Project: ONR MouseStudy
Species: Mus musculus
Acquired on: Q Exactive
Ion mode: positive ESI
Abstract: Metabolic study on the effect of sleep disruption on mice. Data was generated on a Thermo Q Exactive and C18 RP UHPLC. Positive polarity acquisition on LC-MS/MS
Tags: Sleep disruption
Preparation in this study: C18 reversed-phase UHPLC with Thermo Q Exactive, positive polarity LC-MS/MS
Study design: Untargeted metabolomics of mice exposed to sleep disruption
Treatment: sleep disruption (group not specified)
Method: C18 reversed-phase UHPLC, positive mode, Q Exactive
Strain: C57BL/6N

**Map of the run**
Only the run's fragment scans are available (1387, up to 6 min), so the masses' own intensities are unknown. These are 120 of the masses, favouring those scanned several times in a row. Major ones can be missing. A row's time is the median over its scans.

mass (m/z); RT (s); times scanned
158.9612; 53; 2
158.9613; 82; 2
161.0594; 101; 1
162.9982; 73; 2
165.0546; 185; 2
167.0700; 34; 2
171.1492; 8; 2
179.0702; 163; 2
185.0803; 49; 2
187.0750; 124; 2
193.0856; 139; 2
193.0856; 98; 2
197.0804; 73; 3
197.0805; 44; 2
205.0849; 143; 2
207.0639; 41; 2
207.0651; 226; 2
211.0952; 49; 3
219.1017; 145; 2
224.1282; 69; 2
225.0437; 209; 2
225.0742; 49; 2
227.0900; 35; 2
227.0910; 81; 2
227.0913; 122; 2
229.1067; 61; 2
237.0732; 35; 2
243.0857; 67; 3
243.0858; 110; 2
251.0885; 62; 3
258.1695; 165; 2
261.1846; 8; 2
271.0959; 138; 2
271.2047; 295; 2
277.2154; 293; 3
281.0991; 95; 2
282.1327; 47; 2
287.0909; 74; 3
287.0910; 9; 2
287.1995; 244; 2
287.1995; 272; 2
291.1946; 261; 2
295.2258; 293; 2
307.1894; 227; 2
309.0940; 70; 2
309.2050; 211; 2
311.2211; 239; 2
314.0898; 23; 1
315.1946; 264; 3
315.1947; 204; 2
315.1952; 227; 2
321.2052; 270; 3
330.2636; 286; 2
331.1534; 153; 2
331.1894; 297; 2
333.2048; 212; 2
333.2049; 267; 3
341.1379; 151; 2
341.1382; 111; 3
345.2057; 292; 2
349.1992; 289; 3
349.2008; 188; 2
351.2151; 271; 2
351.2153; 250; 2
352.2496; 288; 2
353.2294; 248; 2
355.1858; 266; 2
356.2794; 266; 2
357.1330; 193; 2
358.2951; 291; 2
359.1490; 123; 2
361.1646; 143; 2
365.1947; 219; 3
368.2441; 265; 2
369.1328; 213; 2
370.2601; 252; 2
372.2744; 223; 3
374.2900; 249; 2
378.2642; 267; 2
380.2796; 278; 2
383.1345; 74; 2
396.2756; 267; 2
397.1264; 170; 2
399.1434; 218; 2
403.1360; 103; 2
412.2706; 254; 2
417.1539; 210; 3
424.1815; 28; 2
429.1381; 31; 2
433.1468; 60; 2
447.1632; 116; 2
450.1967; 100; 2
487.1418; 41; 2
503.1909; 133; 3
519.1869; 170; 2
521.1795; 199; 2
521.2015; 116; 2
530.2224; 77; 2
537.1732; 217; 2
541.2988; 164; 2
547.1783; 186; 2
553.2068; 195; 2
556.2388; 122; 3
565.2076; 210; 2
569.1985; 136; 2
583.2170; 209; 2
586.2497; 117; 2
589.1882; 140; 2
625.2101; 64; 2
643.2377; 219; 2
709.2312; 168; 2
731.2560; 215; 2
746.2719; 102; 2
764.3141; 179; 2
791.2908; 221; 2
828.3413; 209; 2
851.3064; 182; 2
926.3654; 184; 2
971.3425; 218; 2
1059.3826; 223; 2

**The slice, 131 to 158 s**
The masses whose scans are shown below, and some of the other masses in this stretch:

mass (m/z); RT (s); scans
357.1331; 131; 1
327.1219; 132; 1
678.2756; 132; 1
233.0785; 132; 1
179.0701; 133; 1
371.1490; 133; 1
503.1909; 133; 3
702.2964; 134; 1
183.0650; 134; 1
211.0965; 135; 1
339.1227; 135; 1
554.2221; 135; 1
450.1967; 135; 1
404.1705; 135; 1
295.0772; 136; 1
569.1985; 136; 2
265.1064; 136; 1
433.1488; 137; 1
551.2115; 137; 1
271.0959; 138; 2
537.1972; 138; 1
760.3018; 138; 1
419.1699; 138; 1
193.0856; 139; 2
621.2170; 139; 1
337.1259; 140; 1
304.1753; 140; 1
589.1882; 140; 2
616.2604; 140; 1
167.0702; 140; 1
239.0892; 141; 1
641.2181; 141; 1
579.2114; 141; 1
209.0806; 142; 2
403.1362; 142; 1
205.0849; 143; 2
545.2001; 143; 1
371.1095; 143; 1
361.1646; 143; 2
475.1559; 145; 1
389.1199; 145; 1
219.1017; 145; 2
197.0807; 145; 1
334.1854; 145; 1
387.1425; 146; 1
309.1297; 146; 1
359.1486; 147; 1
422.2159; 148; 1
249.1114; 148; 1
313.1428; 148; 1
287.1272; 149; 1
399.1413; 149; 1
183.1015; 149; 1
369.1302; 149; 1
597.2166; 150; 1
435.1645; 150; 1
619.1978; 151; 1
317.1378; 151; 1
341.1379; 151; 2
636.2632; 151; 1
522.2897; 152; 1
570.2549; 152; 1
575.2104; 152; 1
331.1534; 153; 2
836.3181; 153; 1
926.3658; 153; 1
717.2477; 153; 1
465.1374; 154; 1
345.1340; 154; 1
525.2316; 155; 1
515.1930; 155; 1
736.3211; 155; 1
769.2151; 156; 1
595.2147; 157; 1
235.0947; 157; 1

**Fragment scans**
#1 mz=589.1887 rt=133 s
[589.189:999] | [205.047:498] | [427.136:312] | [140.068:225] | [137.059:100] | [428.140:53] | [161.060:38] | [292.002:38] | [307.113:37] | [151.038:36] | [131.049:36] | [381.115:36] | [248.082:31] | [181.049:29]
Ion C27H34NaO13+, likely [M+Na]+ of C27H34O13; structure open. Class: Lignan glycosides.
Peak formulas, by exact mass:
  m/z 131.049 C9H7O+
  m/z 151.038 C8H7O3+
  m/z 161.060 C10H9O2+
  m/z 181.049 C9H9O4+
  m/z 205.047 C9H10NaO4+
  m/z 307.113 C23H15O+
  m/z 381.115 C16H22NaO9+
  m/z 427.136 C21H24NaO8+
  m/z 589.189 C27H34NaO13+ (precursor)

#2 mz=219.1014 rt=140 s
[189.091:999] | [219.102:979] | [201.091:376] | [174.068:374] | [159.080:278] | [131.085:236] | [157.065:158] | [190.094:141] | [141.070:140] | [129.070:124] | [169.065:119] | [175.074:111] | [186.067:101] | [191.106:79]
Ion formula C13H15O3+; adduct and structure open.
Peak formulas, by exact mass:
  m/z 129.070 C10H9+ (loss of C3H6O3)
  m/z 131.085 C10H11+ (loss of C3H4O3)
  m/z 141.070 C11H9+ (loss of C2H6O3)
  m/z 157.065 C11H9O+ (loss of C2H6O2)
  m/z 159.080 C11H11O+ (loss of C2H4O2)
  m/z 169.065 C12H9O+
  m/z 174.068 C11H10O2+•
  m/z 186.067 C12H10O2+•
  m/z 189.091 C12H13O2+ (loss of CH2O)
  m/z 191.106 C12H15O2+ (loss of CO)
  m/z 201.091 C13H13O2+ (loss of H2O)
  m/z 219.102 C13H15O3+ (precursor)

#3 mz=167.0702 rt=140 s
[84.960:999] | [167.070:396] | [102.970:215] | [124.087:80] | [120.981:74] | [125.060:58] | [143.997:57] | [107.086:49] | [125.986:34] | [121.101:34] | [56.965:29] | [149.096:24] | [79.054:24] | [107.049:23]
Ion C9H11O3+, likely [M+H]+ of C9H10O3; structure open. Much of the strong signal is not assigned to this ion.

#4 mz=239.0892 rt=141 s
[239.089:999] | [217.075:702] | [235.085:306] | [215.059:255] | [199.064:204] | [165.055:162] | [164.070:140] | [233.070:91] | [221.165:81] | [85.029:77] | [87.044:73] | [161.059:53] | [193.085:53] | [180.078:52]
Tentative composition C10H16NaO5+. This scan alone may not settle the call. Much of the strong signal is not assigned to this ion.

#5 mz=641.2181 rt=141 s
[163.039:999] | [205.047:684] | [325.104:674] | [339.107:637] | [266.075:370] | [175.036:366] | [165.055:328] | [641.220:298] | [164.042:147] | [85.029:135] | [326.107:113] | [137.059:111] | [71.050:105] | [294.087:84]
Fragments with one fitting formula: 85.029 C4H5O2+, 71.050 C4H7O+.

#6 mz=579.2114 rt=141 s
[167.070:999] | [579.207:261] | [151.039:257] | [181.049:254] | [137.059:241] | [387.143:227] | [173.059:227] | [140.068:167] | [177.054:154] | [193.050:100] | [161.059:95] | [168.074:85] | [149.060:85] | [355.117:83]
Candidate ion formulas, none certain: C34H31N2O7+ 0.12.

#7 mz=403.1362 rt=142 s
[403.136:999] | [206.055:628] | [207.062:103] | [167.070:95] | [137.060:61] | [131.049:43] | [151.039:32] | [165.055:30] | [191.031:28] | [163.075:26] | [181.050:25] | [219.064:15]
Tentatively COc1cc(C(O)C(CO)Oc2c(OC)cc(CO)cc2OC)ccc1O or a related isomer (C19H24O8, [M+Na]+). Class: Dibenzylbutane lignans.
Peak formulas, by exact mass:
  m/z 131.049 C9H7O+
  m/z 151.039 C8H7O3+
  m/z 163.075 C10H11O2+
  m/z 165.055 C9H9O3+
  m/z 167.070 C9H11O3+
  m/z 191.031 C8H8NaO4+
  m/z 206.055 C9H11NaO4+•
  m/z 207.062 C9H12NaO4+
  m/z 403.136 C19H24NaO8+ (precursor)
Chance of each structure for C19H24O8 [M+Na]+:
  COc1cc(C(O)C(CO)Oc2c(OC)cc(CO)cc2OC)ccc1O: 0.39
  other: 0.61

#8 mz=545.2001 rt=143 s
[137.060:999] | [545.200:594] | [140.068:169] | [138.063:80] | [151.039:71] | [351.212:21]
Tentative composition C28H33O11+. This scan alone may not settle the call.
Peak formulas, by exact mass:
  m/z 151.039 C8H7O3+
  m/z 545.200 C28H33O11+ (precursor)

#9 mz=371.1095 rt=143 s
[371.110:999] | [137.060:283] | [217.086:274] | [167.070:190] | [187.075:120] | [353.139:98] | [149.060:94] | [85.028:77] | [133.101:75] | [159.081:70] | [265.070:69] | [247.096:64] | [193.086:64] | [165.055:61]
Ion C18H20NaO7+, likely [M+Na]+ of C18H20O7; structure open.
Peak formulas, by exact mass:
  m/z 85.028 C4H5O2+
  m/z 133.101 C10H13+
  m/z 149.060 C9H9O2+
  m/z 159.081 C11H11O+
  m/z 165.055 C9H9O3+
  m/z 167.070 C9H11O3+
  m/z 187.075 C12H11O2+
  m/z 193.086 C11H13O3+
  m/z 217.086 C13H13O3+
  m/z 247.096 C14H15O4+
  m/z 265.070 C13H13O6+
  m/z 371.110 C18H20NaO7+ (precursor)

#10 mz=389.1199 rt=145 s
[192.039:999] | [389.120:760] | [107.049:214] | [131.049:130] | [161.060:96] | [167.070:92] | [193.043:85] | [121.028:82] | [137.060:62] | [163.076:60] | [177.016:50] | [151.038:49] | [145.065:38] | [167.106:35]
Tentative composition C18H22NaO8+. Another ion of the same compound would help confirm this.
Peak formulas, by exact mass:
  m/z 107.049 C7H7O+
  m/z 121.028 C7H5O2+
  m/z 131.049 C9H7O+
  m/z 151.038 C8H7O3+
  m/z 161.060 C10H9O2+
  m/z 163.076 C10H11O2+
  m/z 167.070 C9H11O3+
  m/z 177.016 C7H6NaO4+
  m/z 192.039 C8H9NaO4+•
  m/z 389.120 C18H22NaO8+ (precursor)

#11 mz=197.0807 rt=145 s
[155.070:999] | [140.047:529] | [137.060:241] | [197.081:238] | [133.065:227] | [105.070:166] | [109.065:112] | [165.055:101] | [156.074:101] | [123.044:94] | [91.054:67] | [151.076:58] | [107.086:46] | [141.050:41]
Ion C10H13O4+, likely [M+H]+ of C10H12O4; structure open. This scan alone may not settle the call.
Peak formulas, by exact mass:
  m/z 91.054 C7H7+
  m/z 105.070 C8H9+ (loss of C2H4O4)
  m/z 107.086 C8H11+ (loss of C2H2O4)
  m/z 109.065 C7H9O+ (loss of C3H4O3)
  m/z 123.044 C7H7O2+ (loss of C3H6O2)
  m/z 133.065 C9H9O+ (loss of CH2O2 + H2O)
  m/z 140.047 C7H8O3+•
  m/z 151.076 C9H11O2+ (loss of CH2O2)
  m/z 155.070 C8H11O3+ (loss of C2H2O)
  m/z 165.055 C9H9O3+ (loss of CH4O)
  m/z 197.081 C10H13O4+ (precursor)

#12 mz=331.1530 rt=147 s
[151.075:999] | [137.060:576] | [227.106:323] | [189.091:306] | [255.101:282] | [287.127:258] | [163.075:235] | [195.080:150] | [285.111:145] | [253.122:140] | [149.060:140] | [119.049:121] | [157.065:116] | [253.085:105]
Ion formula C19H23O5+; adduct and structure open.
Peak formulas, by exact mass:
  m/z 119.049 C8H7O+
  m/z 149.060 C9H9O2+
  m/z 151.075 C9H11O2+
  m/z 157.065 C11H9O+
  m/z 163.075 C10H11O2+
  m/z 189.091 C12H13O2+
  m/z 195.080 C14H11O+
  m/z 227.106 C15H15O2+
  m/z 253.085 C16H13O3+
  m/z 253.122 C17H17O2+ (loss of C2H6O3)
  m/z 255.101 C16H15O3+ (loss of C3H8O2)
  m/z 285.111 C17H17O4+ (loss of C2H6O)
  m/z 287.127 C17H19O4+ (loss of C2H4O)

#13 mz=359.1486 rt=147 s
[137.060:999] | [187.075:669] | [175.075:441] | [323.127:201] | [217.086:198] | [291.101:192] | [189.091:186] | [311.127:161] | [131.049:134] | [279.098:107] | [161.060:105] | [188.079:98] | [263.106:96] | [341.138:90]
[M+H]+ of C20H22O6. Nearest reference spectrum pinoresinol, COc1cc(C2OCC3C(c4ccc(O)c(OC)c4)OCC23)ccc1O; the fit is partial, so an isomer is as likely.
Peak formulas, by exact mass:
  m/z 175.075 C11H11O2+
  m/z 187.075 C12H11O2+
  m/z 189.091 C12H13O2+
  m/z 217.086 C13H13O3+
  m/z 263.106 C18H15O2+
  m/z 291.101 C19H15O3+
  m/z 311.127 C19H19O4+ (loss of CH4O2)
  m/z 323.127 C20H19O4+ (loss of 2 H2O)
  m/z 341.138 C20H21O5+ (loss of H2O)

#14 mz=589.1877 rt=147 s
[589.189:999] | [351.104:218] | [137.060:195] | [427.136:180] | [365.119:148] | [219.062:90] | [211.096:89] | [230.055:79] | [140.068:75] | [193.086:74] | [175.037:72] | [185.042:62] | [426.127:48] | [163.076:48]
Ion C27H34NaO13+, likely [M+Na]+ of C27H34O13; structure open.
Peak formulas, by exact mass:
  m/z 163.076 C10H11O2+
  m/z 175.037 C8H8NaO3+
  m/z 185.042 C6H10NaO5+
  m/z 193.086 C11H13O3+
  m/z 211.096 C11H15O4+
  m/z 219.062 C10H12NaO4+
  m/z 230.055 C11H11NaO4+•
  m/z 351.104 C15H20NaO8+
  m/z 365.119 C16H22NaO8+
  m/z 426.127 C21H23NaO8+•
  m/z 427.136 C21H24NaO8+
  m/z 589.189 C27H34NaO13+ (precursor)

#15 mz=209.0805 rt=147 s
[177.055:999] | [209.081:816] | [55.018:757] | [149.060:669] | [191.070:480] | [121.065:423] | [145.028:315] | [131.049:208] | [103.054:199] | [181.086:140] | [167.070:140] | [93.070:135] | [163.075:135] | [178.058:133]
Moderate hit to Sinapaldehyde, c1c(C=CC=O)cc(OC)c(O)c1OC; C11H12O4 as [M+H]+. The formula is firmer than the structure.
Peak formulas, by exact mass:
  m/z 55.018 C3H3O+
  m/z 93.070 C7H9+
  m/z 103.054 C8H7+
  m/z 121.065 C8H9O+ (loss of C3H4O3)
  m/z 131.049 C9H7O+ (loss of C2H6O3)
  m/z 145.028 C9H5O2+
  m/z 149.060 C9H9O2+ (loss of C2H4O2)
  m/z 177.055 C10H9O3+ (loss of CH4O)
  m/z 191.070 C11H11O3+ (loss of H2O)
  m/z 209.081 C11H13O4+ (precursor)

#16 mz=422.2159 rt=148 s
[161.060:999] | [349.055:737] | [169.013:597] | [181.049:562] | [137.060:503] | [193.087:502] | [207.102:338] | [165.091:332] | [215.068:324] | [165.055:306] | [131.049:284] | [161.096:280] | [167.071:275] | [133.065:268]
Ion C22H32NO7+, likely [M+NH4]+ of C22H28O7; structure open.
Peak formulas, by exact mass:
  m/z 131.049 C9H7O+
  m/z 133.065 C9H9O+
  m/z 161.060 C10H9O2+
  m/z 161.096 C11H13O+
  m/z 165.055 C9H9O3+
  m/z 165.091 C10H13O2+
  m/z 167.071 C9H11O3+
  m/z 169.013 C7H5O5+
  m/z 181.049 C9H9O4+
  m/z 207.102 C12H15O3+

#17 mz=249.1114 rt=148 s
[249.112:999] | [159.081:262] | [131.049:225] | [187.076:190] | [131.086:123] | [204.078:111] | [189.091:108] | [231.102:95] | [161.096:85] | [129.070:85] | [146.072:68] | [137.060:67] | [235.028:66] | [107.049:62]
Ion formula C14H17O4+; adduct and structure open.
Peak formulas, by exact mass:
  m/z 107.049 C7H7O+
  m/z 129.070 C10H9+
  m/z 131.049 C9H7O+
  m/z 131.086 C10H11+
  m/z 146.072 C10H10O+•
  m/z 159.081 C11H11O+ (loss of C3H6O3)
  m/z 161.096 C11H13O+ (loss of C3H4O3)
  m/z 187.076 C12H11O2+ (loss of C2H6O2)
  m/z 189.091 C12H13O2+ (loss of C2H4O2)
  m/z 204.078 C12H12O3+•
  m/z 231.102 C14H15O3+ (loss of H2O)
  m/z 249.112 C14H17O4+ (precursor)

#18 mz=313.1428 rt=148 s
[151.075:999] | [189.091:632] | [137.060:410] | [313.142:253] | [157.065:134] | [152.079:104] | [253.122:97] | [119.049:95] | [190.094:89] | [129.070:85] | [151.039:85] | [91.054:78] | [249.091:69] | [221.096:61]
Level 3: related to the [M+H-H2O]+ ion of 1-(4-hydroxy-3-methoxyphenyl)-6-methoxy-2,3-dimethyl-3,4-dihydro-1H-naphthalene-2,7-diol, COc1cc(C2c3cc(O)c(OC)cc3CC(C)C2(C)O)ccc1O, with -CH2 (-14.0157 Da). Ion formula C19H21O4+. The link is tentative.
Peak formulas, by exact mass:
  m/z 91.054 C7H7+
  m/z 119.049 C8H7O+
  m/z 129.070 C10H9+
  m/z 151.075 C9H11O2+
  m/z 157.065 C11H9O+
  m/z 189.091 C12H13O2+
  m/z 313.142 C19H21O4+ (precursor)

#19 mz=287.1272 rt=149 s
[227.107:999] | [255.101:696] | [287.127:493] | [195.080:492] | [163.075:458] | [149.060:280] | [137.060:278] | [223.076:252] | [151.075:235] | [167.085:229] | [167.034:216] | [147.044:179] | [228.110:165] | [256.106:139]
Ion formula C17H19O4+; adduct and structure open. Class: Stilbenes.
Peak formulas, by exact mass:
  m/z 147.044 C9H7O2+
  m/z 149.060 C9H9O2+
  m/z 151.075 C9H11O2+
  m/z 163.075 C10H11O2+
  m/z 167.034 C8H7O4+
  m/z 167.085 C13H11+
  m/z 195.080 C14H11O+ (loss of C3H8O3)
  m/z 223.076 C15H11O2+
  m/z 227.107 C15H15O2+ (loss of C2H4O2)
  m/z 255.101 C16H15O3+ (loss of CH4O)
  m/z 287.127 C17H19O4+ (precursor)

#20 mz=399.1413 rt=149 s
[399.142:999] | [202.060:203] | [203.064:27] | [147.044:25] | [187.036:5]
Ion C20H24NaO7+, likely [M+Na]+ of C20H24O7; structure open.
Peak formulas, by exact mass:
  m/z 147.044 C9H7O2+
  m/z 202.060 C10H11NaO3+•
  m/z 399.142 C20H24NaO7+ (precursor)
Chance of each structure for C20H24O7 [M+Na]+:
  COc1cc(C(O)C(CO)Oc2ccc(C=CCO)cc2OC)ccc1O: 0.39
  other: 0.61

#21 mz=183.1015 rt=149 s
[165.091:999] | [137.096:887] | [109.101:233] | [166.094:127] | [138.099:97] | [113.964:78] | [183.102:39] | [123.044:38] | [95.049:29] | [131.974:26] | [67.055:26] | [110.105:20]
Ion C10H15O3+, likely [M+H]+ of C10H14O3; structure open.
Peak formulas, by exact mass:
  m/z 109.101 C8H13+ (loss of C2H2O3)
  m/z 137.096 C9H13O+ (loss of CH2O2)
  m/z 165.091 C10H13O2+ (loss of H2O)
  m/z 183.102 C10H15O3+ (precursor)

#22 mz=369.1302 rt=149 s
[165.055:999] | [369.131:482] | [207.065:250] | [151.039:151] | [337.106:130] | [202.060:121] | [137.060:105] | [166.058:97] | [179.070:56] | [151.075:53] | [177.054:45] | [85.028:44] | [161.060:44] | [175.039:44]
Tentative composition C19H22NaO6+. Another ion of the same compound would help confirm this.
Peak formulas, by exact mass:
  m/z 85.028 C4H5O2+
  m/z 151.039 C8H7O3+
  m/z 151.075 C9H11O2+
  m/z 161.060 C10H9O2+
  m/z 165.055 C9H9O3+
  m/z 175.039 C10H7O3+
  m/z 177.054 C10H9O3+
  m/z 179.070 C10H11O3+
  m/z 202.060 C10H11NaO3+•
  m/z 207.065 C11H11O4+
  m/z 337.106 C18H18NaO5+ (loss of CH4O)
  m/z 369.131 C19H22NaO6+ (precursor)

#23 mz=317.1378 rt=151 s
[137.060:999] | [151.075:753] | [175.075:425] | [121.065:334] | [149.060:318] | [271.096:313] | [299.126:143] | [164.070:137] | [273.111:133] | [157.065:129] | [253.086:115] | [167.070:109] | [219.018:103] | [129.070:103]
Ion formula C18H21O5+; adduct and structure open.
Peak formulas, by exact mass:
  m/z 121.065 C8H9O+
  m/z 129.070 C10H9+
  m/z 149.060 C9H9O2+
  m/z 151.075 C9H11O2+
  m/z 157.065 C11H9O+
  m/z 167.070 C9H11O3+
  m/z 175.075 C11H11O2+
  m/z 253.086 C16H13O3+
  m/z 271.096 C16H15O4+ (loss of C2H6O)
  m/z 273.111 C16H17O4+ (loss of C2H4O)
  m/z 299.126 C18H19O4+ (loss of H2O)

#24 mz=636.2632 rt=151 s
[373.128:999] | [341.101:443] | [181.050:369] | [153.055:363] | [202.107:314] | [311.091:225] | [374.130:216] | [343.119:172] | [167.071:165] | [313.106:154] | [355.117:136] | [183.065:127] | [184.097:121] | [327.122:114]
Ion formula C31H42NO13+; adduct and structure open.
Peak formulas, by exact mass:
  m/z 153.055 C8H9O3+
  m/z 167.071 C9H11O3+
  m/z 181.050 C9H9O4+
  m/z 183.065 C9H11O4+
  m/z 184.097 C9H14NO3+
  m/z 202.107 C9H16NO4+
  m/z 311.091 C18H15O5+
  m/z 313.106 C18H17O5+
  m/z 327.122 C19H19O5+
  m/z 341.101 C19H17O6+
  m/z 343.119 C19H19O6+
  m/z 355.117 C20H19O6+
  m/z 373.128 C20H21O7+

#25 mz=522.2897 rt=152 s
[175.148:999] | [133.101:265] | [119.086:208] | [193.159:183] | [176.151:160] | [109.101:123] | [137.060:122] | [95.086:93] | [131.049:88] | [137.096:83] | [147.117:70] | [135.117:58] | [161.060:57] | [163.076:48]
Ion C24H44NO11+, likely [M+NH4]+ of C24H40O11; structure open.
Peak formulas, by exact mass:
  m/z 95.086 C7H11+
  m/z 109.101 C8H13+
  m/z 119.086 C9H11+
  m/z 131.049 C9H7O+
  m/z 133.101 C10H13+
  m/z 135.117 C10H15+
  m/z 137.096 C9H13O+
  m/z 147.117 C11H15+
  m/z 161.060 C10H9O2+
  m/z 163.076 C10H11O2+
  m/z 175.148 C13H19+
  m/z 193.159 C13H21O+

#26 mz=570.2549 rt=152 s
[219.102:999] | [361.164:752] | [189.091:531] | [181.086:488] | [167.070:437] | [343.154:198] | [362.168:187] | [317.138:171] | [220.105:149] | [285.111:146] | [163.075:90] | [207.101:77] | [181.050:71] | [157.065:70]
Ion C27H40NO12+, likely [M+NH4]+ of C27H36O12; structure open.
Peak formulas, by exact mass:
  m/z 157.065 C11H9O+
  m/z 163.075 C10H11O2+
  m/z 167.070 C9H11O3+
  m/z 181.050 C9H9O4+
  m/z 181.086 C10H13O3+
  m/z 189.091 C12H13O2+
  m/z 207.101 C12H15O3+
  m/z 219.102 C13H15O3+
  m/z 285.111 C17H17O4+
  m/z 317.138 C18H21O5+
  m/z 343.154 C20H23O5+
  m/z 361.164 C20H25O6+

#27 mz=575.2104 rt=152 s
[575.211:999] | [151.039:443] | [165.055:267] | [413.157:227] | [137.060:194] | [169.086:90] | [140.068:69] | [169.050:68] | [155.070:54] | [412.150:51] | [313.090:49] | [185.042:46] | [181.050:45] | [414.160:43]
Appears at about the same time as scan 26, and together they fit one molecule, C27H36O12, as [M+NH4]+ there and [M+Na]+ here. That would make the ion C27H36NaO12+.
Peak formulas, by exact mass:
  m/z 151.039 C8H7O3+
  m/z 155.070 C8H11O3+
  m/z 165.055 C9H9O3+
  m/z 169.050 C8H9O4+
  m/z 169.086 C9H13O3+
  m/z 181.050 C9H9O4+
  m/z 185.042 C6H10NaO5+
  m/z 412.150 C21H25NaO7+•
  m/z 413.157 C21H26NaO7+
  m/z 575.211 C27H36NaO12+ (precursor)

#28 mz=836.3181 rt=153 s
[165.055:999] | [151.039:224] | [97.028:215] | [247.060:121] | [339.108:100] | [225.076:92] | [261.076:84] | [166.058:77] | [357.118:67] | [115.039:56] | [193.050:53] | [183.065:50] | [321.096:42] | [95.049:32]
Ion C36H54NO21+, likely [M+NH4]+ of C36H50O21; structure open.
Peak formulas, by exact mass:
  m/z 97.028 C5H5O2+
  m/z 115.039 C5H7O3+
  m/z 151.039 C8H7O3+
  m/z 165.055 C9H9O3+
  m/z 183.065 C9H11O4+
  m/z 193.050 C10H9O4+
  m/z 225.076 C11H13O5+
  m/z 247.060 C13H11O5+
  m/z 261.076 C14H13O5+
  m/z 321.096 C16H17O7+
  m/z 339.108 C16H19O8+
  m/z 357.118 C16H21O9+

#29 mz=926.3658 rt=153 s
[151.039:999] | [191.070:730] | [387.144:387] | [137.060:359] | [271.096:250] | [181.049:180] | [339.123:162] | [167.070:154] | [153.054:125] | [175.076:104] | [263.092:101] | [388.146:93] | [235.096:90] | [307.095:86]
Ion C43H60NO21+, likely [M+NH4]+ of C43H56O21; structure open.
Peak formulas, by exact mass:
  m/z 151.039 C8H7O3+
  m/z 153.054 C8H9O3+
  m/z 167.070 C9H11O3+
  m/z 175.076 C11H11O2+
  m/z 181.049 C9H9O4+
  m/z 191.070 C11H11O3+
  m/z 235.096 C13H15O4+
  m/z 263.092 C14H15O5+
  m/z 271.096 C16H15O4+
  m/z 307.095 C19H15O4+
  m/z 339.123 C20H19O5+
  m/z 387.144 C21H23O7+

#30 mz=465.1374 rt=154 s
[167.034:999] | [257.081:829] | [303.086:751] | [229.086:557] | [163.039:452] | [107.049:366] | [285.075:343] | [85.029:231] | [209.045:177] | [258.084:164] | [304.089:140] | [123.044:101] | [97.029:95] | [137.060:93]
Ion C22H25O11+, likely [M+H]+ of C22H24O11; structure open. Class: Flavonoids.
Peak formulas, by exact mass:
  m/z 85.029 C4H5O2+
  m/z 97.029 C5H5O2+
  m/z 107.049 C7H7O+
  m/z 123.044 C7H7O2+
  m/z 163.039 C9H7O3+
  m/z 167.034 C8H7O4+
  m/z 209.045 C10H9O5+
  m/z 229.086 C14H13O3+
  m/z 257.081 C15H13O4+
  m/z 285.075 C16H13O5+
  m/z 303.086 C16H15O6+

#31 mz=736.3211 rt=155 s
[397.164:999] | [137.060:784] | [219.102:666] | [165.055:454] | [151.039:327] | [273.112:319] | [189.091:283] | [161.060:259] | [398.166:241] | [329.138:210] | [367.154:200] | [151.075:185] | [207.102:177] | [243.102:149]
Ion C36H50NO15+, likely [M+NH4]+ of C36H46O15; structure open.
Peak formulas, by exact mass:
  m/z 151.039 C8H7O3+
  m/z 151.075 C9H11O2+
  m/z 161.060 C10H9O2+
  m/z 165.055 C9H9O3+
  m/z 189.091 C12H13O2+
  m/z 207.102 C12H15O3+
  m/z 219.102 C13H15O3+
  m/z 243.102 C15H15O3+
  m/z 273.112 C16H17O4+
  m/z 329.138 C19H21O5+
  m/z 367.154 C22H23O5+
  m/z 397.164 C23H25O6+

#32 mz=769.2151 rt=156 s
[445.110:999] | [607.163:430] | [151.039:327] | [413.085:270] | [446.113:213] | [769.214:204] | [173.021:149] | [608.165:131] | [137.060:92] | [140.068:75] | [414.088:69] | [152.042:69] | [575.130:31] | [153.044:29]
Ion C32H42NaO20+, likely [M+Na]+ of C32H42O20; structure open. Class: Tannins.
Peak formulas, by exact mass:
  m/z 151.039 C8H7O3+
  m/z 173.021 C8H6NaO3+
  m/z 445.110 C20H22NaO10+
  m/z 607.163 C26H32NaO15+
  m/z 769.214 C32H42NaO20+ (precursor)
Chance of each structure for C32H42O20 [M+Na]+:
  COC(=O)CC1C(C(=O)OC)=COC(OC2OC(CO)C(O)C(O)C2O)C1=CCOC(=O)c1ccc(OC2OC(CO)C(O)C(O)C2O)c(OC)c1 (in silico): 0.18
  other: 0.82

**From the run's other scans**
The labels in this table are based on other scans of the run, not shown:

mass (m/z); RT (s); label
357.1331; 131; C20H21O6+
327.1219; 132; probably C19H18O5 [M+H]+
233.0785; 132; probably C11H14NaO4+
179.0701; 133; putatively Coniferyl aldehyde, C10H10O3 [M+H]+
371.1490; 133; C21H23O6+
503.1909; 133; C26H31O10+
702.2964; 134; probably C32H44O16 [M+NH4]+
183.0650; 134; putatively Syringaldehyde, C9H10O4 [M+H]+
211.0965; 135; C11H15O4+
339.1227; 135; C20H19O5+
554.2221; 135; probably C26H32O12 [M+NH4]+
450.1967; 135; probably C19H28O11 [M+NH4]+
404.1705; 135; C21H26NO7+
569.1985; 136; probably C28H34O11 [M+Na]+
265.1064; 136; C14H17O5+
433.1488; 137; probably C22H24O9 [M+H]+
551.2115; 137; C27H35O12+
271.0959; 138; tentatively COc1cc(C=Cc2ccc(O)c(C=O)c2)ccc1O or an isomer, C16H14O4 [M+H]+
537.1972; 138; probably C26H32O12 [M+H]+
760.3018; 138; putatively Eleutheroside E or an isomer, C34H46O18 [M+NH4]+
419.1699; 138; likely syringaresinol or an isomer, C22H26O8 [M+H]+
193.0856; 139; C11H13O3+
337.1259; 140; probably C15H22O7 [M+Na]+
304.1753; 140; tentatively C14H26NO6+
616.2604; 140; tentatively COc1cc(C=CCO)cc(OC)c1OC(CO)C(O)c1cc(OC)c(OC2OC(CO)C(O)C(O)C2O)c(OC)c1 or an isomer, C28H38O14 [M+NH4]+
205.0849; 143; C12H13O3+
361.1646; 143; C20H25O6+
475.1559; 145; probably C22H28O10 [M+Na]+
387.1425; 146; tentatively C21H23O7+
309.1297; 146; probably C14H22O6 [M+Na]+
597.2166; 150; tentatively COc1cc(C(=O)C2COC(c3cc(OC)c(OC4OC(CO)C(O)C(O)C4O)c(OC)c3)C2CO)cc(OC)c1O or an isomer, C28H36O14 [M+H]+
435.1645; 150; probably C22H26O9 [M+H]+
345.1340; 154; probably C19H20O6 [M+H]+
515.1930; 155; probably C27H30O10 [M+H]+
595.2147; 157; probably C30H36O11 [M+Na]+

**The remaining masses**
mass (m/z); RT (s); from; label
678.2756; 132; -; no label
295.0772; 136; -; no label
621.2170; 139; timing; probably [M+Na]+ of the molecule that gives 616.2604 (C28H38O14)
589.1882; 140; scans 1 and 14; probably C27H34O13 [M+Na]+
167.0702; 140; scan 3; probably C9H10O3 [M+H]+ (the spectrum may be mixed)
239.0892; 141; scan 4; tentatively C10H16NaO5+ (the spectrum may be mixed)
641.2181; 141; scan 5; no label
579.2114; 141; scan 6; no label
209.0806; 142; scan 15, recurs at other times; tentatively Sinapaldehyde or an isomer, C11H12O4 [M+H]+ (perhaps background, or a peak's tail)
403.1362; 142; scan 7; tentatively COc1cc(C(O)C(CO)Oc2c(OC)cc(CO)cc2OC)ccc1O or an isomer, C19H24O8 [M+Na]+
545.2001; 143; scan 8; tentatively C28H33O11+
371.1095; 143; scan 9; probably C18H20O7 [M+Na]+
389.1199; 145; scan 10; tentatively C18H22NaO8+
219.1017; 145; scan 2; C13H15O3+
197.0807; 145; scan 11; probably C10H12O4 [M+H]+
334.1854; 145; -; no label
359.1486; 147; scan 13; tentatively pinoresinol or an isomer, C20H22O6 [M+H]+
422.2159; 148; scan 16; probably C22H28O7 [M+NH4]+
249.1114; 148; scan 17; C14H17O4+
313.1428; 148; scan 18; C19H21O4+
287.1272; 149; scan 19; C17H19O4+
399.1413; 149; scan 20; probably C20H24O7 [M+Na]+
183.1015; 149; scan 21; probably C10H14O3 [M+H]+
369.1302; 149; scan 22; tentatively C19H22NaO6+
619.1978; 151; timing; probably [M+Na]+ of the molecule that gives 597.2166 (C28H36O14)
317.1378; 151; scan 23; C18H21O5+
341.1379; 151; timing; probably [M+H-H2O]+ of the molecule that gives 359.1486 (tentatively pinoresinol or an isomer)
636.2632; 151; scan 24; C31H42NO13+
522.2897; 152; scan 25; probably C24H40O11 [M+NH4]+
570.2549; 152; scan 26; probably C27H36O12 [M+NH4]+
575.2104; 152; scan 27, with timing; probably [M+Na]+ of the molecule that gives 570.2549 (C27H36O12)
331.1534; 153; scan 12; C19H23O5+
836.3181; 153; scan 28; probably C36H50O21 [M+NH4]+
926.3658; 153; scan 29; probably C43H56O21 [M+NH4]+
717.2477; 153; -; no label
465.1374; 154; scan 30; probably C22H24O11 [M+H]+
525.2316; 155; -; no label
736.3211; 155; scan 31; probably C36H46O15 [M+NH4]+
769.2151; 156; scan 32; probably C32H42O20 [M+Na]+
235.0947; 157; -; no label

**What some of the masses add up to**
- At 140 s, 2 masses probably come from one molecule, tentatively COc1cc(C=CCO)cc(OC)c1OC(CO)C(O)c1cc(OC)c(OC2OC(CO)C(O)C(O)C2O)c(OC)c1 or an isomer (C28H38O14): 616.2604 [M+NH4]+ and 621.2170 [M+Na]+.
- At 147 s, 2 masses probably come from one molecule, tentatively pinoresinol or an isomer (C20H22O6): 359.1486 [M+H]+ and 341.1379 [M+H-H2O]+.
- At 150 s, 2 masses probably come from one molecule, tentatively COc1cc(C(=O)C2COC(c3cc(OC)c(OC4OC(CO)C(O)C(O)C4O)c(OC)c3)C2CO)cc(OC)c1O or an isomer (C28H36O14): 597.2166 [M+H]+ and 619.1978 [M+Na]+.
- At 152 s, 2 masses probably come from one molecule, C27H36O12: 570.2549 [M+NH4]+ and 575.2104 [M+Na]+.